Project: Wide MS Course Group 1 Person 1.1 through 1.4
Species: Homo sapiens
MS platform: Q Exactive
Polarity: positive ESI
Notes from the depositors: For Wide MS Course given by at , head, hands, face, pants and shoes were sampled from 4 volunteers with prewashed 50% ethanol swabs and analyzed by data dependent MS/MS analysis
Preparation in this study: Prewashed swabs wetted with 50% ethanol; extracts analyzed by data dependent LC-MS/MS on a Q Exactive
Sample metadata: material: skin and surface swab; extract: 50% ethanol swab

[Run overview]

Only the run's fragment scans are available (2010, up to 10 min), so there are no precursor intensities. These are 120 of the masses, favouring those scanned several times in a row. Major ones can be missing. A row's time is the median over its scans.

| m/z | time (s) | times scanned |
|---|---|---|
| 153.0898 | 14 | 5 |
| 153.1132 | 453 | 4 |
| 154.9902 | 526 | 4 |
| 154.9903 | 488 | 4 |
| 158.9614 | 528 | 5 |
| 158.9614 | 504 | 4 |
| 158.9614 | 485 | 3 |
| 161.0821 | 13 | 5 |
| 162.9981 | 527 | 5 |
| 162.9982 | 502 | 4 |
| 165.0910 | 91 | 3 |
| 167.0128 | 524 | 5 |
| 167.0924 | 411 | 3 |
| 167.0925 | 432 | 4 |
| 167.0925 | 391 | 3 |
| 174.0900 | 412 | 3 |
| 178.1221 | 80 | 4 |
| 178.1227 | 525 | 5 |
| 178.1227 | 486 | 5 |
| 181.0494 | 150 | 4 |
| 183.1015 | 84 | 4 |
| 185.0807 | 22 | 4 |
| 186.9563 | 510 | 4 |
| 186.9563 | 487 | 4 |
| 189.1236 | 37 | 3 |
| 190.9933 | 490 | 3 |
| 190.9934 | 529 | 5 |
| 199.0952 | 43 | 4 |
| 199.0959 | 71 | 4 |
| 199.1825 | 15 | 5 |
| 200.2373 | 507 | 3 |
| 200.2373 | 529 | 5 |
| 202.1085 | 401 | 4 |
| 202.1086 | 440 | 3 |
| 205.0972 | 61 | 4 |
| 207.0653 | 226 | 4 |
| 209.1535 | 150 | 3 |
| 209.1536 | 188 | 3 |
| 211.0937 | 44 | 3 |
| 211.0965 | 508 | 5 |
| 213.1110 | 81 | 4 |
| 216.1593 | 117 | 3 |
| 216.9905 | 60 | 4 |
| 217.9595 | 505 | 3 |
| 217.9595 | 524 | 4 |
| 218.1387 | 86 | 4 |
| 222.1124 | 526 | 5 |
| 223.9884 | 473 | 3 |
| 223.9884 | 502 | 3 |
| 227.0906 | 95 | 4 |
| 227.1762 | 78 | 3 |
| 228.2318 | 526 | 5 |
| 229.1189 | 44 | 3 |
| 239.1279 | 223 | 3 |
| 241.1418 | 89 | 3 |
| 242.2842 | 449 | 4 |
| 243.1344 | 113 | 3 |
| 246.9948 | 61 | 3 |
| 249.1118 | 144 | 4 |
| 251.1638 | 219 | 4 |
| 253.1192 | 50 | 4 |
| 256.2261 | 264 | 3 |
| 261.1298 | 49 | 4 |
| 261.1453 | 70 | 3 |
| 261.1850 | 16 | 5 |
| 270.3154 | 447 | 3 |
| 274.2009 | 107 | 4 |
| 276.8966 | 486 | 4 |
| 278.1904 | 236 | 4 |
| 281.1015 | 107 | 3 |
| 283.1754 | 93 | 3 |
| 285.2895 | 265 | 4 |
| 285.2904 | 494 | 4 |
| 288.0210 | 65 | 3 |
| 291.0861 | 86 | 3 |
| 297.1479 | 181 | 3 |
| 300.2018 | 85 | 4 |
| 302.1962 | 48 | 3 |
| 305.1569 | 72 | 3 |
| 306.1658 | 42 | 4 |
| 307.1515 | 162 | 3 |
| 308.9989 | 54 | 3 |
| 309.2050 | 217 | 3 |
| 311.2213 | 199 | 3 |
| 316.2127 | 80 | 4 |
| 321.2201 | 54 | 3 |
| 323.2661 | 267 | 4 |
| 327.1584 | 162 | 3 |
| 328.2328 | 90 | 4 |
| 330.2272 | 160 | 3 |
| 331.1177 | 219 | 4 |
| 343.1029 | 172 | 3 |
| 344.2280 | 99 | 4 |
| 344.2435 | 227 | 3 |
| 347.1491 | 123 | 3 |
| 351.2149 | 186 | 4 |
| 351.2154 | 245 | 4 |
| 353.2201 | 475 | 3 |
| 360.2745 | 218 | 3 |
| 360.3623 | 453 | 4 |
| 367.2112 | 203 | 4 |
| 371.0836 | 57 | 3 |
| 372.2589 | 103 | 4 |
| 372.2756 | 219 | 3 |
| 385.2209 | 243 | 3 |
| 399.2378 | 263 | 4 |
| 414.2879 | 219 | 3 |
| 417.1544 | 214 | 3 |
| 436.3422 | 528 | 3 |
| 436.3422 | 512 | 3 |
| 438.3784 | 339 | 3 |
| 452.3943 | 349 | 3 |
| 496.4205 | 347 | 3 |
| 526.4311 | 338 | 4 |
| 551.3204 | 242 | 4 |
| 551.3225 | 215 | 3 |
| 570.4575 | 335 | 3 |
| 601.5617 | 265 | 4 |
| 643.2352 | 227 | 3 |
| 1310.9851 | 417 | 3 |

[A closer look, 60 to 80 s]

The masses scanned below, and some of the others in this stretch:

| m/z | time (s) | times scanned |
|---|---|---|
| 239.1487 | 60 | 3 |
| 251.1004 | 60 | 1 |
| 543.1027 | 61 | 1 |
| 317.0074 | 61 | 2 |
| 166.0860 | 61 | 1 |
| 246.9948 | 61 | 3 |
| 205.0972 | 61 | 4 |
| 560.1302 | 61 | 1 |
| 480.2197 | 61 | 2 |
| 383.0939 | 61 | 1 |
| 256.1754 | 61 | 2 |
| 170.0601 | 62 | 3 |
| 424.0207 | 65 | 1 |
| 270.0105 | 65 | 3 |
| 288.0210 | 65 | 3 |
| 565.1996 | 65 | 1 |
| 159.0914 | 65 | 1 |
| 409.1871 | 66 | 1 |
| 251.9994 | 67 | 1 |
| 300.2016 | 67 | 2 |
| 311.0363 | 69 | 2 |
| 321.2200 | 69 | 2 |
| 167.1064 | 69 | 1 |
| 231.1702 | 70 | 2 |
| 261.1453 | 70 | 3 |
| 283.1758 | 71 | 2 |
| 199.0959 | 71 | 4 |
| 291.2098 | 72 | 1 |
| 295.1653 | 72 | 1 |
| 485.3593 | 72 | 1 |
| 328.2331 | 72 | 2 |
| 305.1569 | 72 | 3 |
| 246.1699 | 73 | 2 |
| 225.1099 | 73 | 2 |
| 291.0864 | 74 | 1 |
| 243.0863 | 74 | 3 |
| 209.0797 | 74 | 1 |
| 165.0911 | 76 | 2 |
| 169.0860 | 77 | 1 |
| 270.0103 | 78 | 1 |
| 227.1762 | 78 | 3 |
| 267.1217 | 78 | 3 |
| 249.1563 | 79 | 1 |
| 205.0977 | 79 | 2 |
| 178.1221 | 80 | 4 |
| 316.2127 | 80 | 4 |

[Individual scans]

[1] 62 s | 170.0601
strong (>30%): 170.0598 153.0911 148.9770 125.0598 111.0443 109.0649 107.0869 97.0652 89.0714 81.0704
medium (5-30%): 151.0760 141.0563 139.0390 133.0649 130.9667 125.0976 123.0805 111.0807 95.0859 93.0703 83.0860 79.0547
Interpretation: Ion formula C11H8NO+; adduct and structure open. Another ion of the same compound would help confirm this. Much of the strong signal is not assigned to this ion.

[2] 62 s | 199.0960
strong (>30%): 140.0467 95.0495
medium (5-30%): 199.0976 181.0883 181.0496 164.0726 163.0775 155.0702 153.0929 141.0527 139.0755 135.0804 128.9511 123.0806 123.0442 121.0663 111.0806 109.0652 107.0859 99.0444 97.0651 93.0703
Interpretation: Likely formula C10H14O4 ([M+H]+, ion C10H15O4+). A better scan would help confirm this.
Annotated peaks:
  93.0703 C7H9+
  95.0495 C6H7O+
  97.0651 C6H9O+
  99.0444 C5H7O2+
  107.0859 C8H11+
  109.0652 C7H9O+
  111.0806 C7H11O+
  123.0442 C7H7O2+
  123.0806 C8H11O+
  135.0804 C9H11O+
  139.0755 C8H11O2+
  140.0467 C7H8O3+•
  155.0702 C8H11O3+
  199.0976 C10H15O4+ precursor

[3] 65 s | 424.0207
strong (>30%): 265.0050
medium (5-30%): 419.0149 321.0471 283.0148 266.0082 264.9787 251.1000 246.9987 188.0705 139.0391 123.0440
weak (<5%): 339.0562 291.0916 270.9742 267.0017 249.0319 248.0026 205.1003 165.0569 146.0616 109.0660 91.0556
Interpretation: Fragments with one fitting formula: 139.0391 C7H7O3+, 123.0440 C7H7O2+.

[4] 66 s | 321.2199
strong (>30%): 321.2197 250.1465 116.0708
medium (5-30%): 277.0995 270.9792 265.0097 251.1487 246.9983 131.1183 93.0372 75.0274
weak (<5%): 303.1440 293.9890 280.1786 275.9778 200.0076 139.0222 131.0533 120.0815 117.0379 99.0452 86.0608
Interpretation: Fragments with one fitting formula: 131.1183 C6H15N2O+, 116.0708 C5H10NO2+.

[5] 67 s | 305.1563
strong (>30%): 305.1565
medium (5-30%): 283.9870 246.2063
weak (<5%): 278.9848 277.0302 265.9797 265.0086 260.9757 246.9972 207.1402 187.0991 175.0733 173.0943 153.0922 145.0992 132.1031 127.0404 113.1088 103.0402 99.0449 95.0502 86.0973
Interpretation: Ion formula C12H26NaO7+; adduct and structure open. Another ion of the same compound would help confirm this.

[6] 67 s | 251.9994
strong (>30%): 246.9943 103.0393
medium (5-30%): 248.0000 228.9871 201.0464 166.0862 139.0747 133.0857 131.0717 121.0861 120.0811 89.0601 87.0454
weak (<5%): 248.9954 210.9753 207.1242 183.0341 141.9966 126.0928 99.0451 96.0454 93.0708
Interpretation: Unknown.

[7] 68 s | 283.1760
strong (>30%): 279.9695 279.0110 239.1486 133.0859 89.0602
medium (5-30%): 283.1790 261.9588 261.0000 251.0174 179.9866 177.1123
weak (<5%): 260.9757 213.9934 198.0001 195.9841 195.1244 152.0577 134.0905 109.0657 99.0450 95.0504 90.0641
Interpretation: [M+H]+ of C12H26O7; best candidate, uncertain: Hexaethylene glycol, OCCOCCOCCOCCOCCOCCO.
Annotated peaks:
  89.0602 C4H9O2+
  133.0859 C6H13O3+
  177.1123 C8H17O4+
  239.1486 C10H23O6+
Possible structures for C12H26O7 [M+H]+ (probability):
  Hexaethylene glycol, OCCOCCOCCOCCOCCOCCO: 58%
  other: 42%

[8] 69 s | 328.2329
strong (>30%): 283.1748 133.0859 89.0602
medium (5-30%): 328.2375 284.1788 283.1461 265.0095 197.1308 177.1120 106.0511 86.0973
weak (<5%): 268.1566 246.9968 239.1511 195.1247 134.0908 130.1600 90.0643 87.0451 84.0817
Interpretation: [M+NH4]+ of C14H30O7; best candidate, uncertain: CCOCCOCCOCCOCCOCCOCCO. Likely class: Organooxygen compounds.
Annotated peaks:
  89.0602 C4H9O2+
  133.0859 C6H13O3+
  177.1120 C8H17O4+
  283.1748 C12H27O7+
Possible structures for C14H30O7 [M+NH4]+ (probability):
  CCOCCOCCOCCOCCOCCOCCO: 61%
  other: 39%

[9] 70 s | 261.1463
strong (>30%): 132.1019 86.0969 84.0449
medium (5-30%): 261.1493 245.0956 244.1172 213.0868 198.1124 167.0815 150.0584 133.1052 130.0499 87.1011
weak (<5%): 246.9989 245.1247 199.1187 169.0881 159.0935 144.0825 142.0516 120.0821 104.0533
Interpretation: Tentatively gamma-Glutamylleucine, CC(C)CC(NC(=O)CCC(N)C(=O)O)C(=O)O or a related isomer (C11H20N2O5, [M+H]+).
Annotated peaks:
  84.0449 C4H6NO+
  86.0969 C5H12N+
  130.0499 C5H8NO3+
  132.1019 C6H14NO2+
  167.0815 C8H11N2O2+
  198.1124 C10H16NO3+
  213.0868 C9H13N2O4+
  244.1172 C11H18NO5+
Possible structures for C11H20N2O5 [M+H]+ (probability):
  gamma-Glutamylleucine, CC(C)CC(NC(=O)CCC(N)C(=O)O)C(=O)O: 38%
  gamma-Glu-Ile, CCC(C)C(NC(=O)CCC(N)C(=O)O)C(=O)O: 11%
  2-[[(4S)-4-amino-4-carboxybutanoyl]amino]hexanoic acid, CCCCC(NC(=O)CCC(N)C(=O)O)C(=O)O: 3%
  other: 48%

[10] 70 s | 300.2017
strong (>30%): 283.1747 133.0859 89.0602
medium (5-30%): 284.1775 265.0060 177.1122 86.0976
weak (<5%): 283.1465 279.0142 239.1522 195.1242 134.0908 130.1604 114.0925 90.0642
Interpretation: Comes out with scan 7, and together they fit one molecule, C12H26O7, as [M+H]+ there and [M+NH4]+ here. [M+NH4]+ of C12H26O7; best candidate, uncertain: Hexaethylene glycol, OCCOCCOCCOCCOCCOCCO. Another ion of the same compound would help confirm this.
Annotated peaks:
  89.0602 C4H9O2+
  133.0859 C6H13O3+
  283.1747 C12H27O7+

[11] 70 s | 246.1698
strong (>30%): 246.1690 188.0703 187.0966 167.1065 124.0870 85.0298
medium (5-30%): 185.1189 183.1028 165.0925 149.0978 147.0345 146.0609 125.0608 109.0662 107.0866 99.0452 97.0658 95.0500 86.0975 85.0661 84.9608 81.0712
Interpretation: Tentative composition C12H24NO4+.

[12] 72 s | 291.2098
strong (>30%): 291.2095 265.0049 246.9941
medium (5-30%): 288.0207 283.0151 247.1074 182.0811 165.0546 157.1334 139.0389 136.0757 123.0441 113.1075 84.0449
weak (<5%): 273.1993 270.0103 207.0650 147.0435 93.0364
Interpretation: Fragments with one fitting formula: 113.1075 C6H13N2+, 84.0449 C4H6NO+.

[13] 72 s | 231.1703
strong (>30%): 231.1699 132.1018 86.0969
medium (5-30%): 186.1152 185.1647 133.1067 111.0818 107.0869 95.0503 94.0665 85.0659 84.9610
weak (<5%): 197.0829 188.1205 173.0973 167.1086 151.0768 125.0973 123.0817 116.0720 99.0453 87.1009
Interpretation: Likely formula C11H22N2O3 ([M+H]+, ion C11H23N2O3+). Likely class: Carboxylic acids and derivatives. A better scan would help confirm this.
Annotated peaks:
  86.0969 C5H12N+
  132.1018 C6H14NO2+
  185.1647 C10H21N2O+
  231.1699 C11H23N2O3+ precursor

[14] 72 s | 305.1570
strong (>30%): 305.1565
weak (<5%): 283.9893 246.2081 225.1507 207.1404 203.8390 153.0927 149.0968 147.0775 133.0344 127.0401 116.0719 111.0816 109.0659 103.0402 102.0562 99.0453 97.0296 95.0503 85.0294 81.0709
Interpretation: Elutes with scan 7, and the two masses fit one molecule, C12H26O7, as [M+H]+ there and [M+Na]+ here. That would make the ion C12H26NaO7+.

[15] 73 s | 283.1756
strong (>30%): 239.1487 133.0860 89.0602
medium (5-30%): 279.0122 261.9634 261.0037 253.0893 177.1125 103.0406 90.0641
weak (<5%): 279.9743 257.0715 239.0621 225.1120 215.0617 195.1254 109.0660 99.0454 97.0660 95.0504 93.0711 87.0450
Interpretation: Likely Hexaethylene glycol, OCCOCCOCCOCCOCCOCCO (C12H26O7, [M+H]+). A better scan would help confirm this.
Annotated peaks:
  89.0602 C4H9O2+ (piece *CCOCCO)
  133.0860 C6H13O3+ (piece *CCOCCOCCO)
  177.1125 C8H17O4+ (piece *CCOCCOCCOCCO)
  239.1487 C10H23O6+
Possible structures for C12H26O7 [M+H]+ (probability):
  Hexaethylene glycol, OCCOCCOCCOCCOCCOCCO: 76%
  other: 24%

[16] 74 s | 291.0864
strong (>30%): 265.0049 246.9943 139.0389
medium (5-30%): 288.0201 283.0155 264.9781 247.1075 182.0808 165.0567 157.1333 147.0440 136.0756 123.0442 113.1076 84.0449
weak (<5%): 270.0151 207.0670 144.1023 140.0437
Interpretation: Likely epicatechin, Oc1cc(O)c2c(c1)OC(c1ccc(O)c(O)c1)C(O)C2 (C15H14O6, [M+H]+). Much of the strong signal is not assigned to this ion.

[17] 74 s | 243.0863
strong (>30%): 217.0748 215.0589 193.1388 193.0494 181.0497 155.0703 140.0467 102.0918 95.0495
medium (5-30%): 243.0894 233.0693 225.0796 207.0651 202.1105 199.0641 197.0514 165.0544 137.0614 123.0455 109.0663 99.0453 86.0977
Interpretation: Losses from the precursor: 2 H2O to 207.0651. Fragments with one fitting formula: 155.0703 C8H11O3+, 95.0495 C6H7O+.

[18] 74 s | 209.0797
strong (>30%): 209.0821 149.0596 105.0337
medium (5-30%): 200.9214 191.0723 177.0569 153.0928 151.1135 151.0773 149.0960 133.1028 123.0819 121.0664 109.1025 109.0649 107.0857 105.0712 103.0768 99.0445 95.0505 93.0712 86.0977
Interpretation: Losses from the precursor: C2H4O2 to 149.0596. Fragments with one fitting formula: 109.0649 C7H9O+, 107.0857 C8H11+, 99.0445 C5H7O2+.

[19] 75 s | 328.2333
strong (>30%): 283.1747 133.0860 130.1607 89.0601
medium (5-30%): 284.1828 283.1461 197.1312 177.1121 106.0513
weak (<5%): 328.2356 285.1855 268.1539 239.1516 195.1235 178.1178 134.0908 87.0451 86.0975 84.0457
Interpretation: [M+NH4]+ of C14H30O7; best candidate, uncertain: CCOCCOCCOCCOCCOCCOCCO. Likely class: Organooxygen compounds.
Annotated peaks:
  89.0601 C4H9O2+
  133.0860 C6H13O3+
  177.1121 C8H17O4+
  283.1747 C12H27O7+
  328.2356 C14H34NO7+ precursor
Possible structures for C14H30O7 [M+NH4]+ (probability):
  CCOCCOCCOCCOCCOCCOCCO: 60%
  other: 40%

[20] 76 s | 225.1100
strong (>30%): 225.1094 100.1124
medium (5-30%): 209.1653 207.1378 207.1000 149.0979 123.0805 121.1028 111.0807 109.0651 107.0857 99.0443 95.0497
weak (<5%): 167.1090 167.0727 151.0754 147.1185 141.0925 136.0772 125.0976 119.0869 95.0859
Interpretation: Tentative composition C10H18NaO4+. A better scan would help confirm this.

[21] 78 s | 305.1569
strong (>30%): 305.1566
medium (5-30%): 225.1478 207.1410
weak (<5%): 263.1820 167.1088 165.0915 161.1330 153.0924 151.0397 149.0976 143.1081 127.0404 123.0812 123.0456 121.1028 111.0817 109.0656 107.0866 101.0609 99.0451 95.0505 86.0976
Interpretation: Elutes with scan 15, and together they fit one molecule, C12H26O7, as [M+H]+ there and [M+Na]+ here. From this scan alone: Fragments with one fitting formula: 161.1330 C12H17+, 123.0812 C8H11O+, 109.0656 C7H9O+.

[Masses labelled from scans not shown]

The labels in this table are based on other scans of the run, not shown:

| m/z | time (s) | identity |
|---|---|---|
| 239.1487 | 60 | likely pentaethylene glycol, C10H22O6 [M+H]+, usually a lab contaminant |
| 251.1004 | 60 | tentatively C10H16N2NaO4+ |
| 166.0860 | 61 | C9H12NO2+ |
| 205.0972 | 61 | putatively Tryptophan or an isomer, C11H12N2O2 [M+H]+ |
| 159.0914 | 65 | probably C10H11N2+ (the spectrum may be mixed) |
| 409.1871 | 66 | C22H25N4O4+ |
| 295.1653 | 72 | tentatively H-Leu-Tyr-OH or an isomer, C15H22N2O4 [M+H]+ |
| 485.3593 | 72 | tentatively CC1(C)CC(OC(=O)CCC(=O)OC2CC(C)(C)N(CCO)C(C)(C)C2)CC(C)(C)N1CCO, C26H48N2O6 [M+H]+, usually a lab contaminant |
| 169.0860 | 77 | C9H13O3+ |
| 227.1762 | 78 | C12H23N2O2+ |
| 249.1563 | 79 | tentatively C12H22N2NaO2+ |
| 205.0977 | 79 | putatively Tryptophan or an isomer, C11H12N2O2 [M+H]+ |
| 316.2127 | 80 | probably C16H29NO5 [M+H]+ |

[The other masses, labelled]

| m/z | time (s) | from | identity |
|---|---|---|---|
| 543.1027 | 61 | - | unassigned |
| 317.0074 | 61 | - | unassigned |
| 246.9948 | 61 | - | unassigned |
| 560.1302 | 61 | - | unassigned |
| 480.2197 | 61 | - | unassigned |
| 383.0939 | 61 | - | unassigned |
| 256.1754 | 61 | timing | probably [M+NH4]+ of the molecule that gives 239.1487 (likely pentaethylene glycol), usually a lab contaminant |
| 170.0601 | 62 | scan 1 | probably C11H8NO+ (the spectrum may be mixed) |
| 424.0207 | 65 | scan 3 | unassigned |
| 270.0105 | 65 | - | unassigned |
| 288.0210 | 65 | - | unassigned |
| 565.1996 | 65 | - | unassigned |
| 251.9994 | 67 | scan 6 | unassigned |
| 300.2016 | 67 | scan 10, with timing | probably [M+NH4]+ of the molecule that gives 283.1758 (likely Hexaethylene glycol), usually a lab contaminant |
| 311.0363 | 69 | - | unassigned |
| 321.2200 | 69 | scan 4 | unassigned |
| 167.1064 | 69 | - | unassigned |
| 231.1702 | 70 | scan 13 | probably C11H22N2O3 [M+H]+ |
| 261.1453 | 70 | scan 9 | tentatively gamma-Glutamylleucine or an isomer, C11H20N2O5 [M+H]+ |
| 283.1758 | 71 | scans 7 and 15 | likely Hexaethylene glycol, C12H26O7 [M+H]+, usually a lab contaminant |
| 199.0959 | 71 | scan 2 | probably C10H14O4 [M+H]+ |
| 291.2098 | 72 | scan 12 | unassigned |
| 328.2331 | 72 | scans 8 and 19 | tentatively CCOCCOCCOCCOCCOCCOCCO, C14H30O7 [M+NH4]+, usually a lab contaminant |
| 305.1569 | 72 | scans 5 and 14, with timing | probably [M+Na]+ of the molecule that gives 283.1758 (likely Hexaethylene glycol), usually a lab contaminant |
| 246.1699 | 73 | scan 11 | tentatively C12H24NO4+ |
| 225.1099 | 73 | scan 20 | tentatively C10H18NaO4+ |
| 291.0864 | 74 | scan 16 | likely epicatechin, C15H14O6 [M+H]+ (the spectrum may be mixed) |
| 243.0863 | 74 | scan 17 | unassigned |
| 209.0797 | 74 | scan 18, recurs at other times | unassigned (perhaps background, or a peak's tail) |
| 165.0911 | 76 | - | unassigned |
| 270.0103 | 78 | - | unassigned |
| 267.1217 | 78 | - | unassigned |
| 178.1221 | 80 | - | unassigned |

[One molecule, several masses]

- At 60 s, 2 masses probably come from one molecule, likely pentaethylene glycol (C10H22O6), usually a lab contaminant: 239.1487 [M+H]+ and 256.1754 [M+NH4]+.
- At 71 s, 3 masses probably come from one molecule, likely Hexaethylene glycol (C12H26O7), usually a lab contaminant: 283.1758 [M+H]+, 305.1569 [M+Na]+ and 300.2016 [M+NH4]+.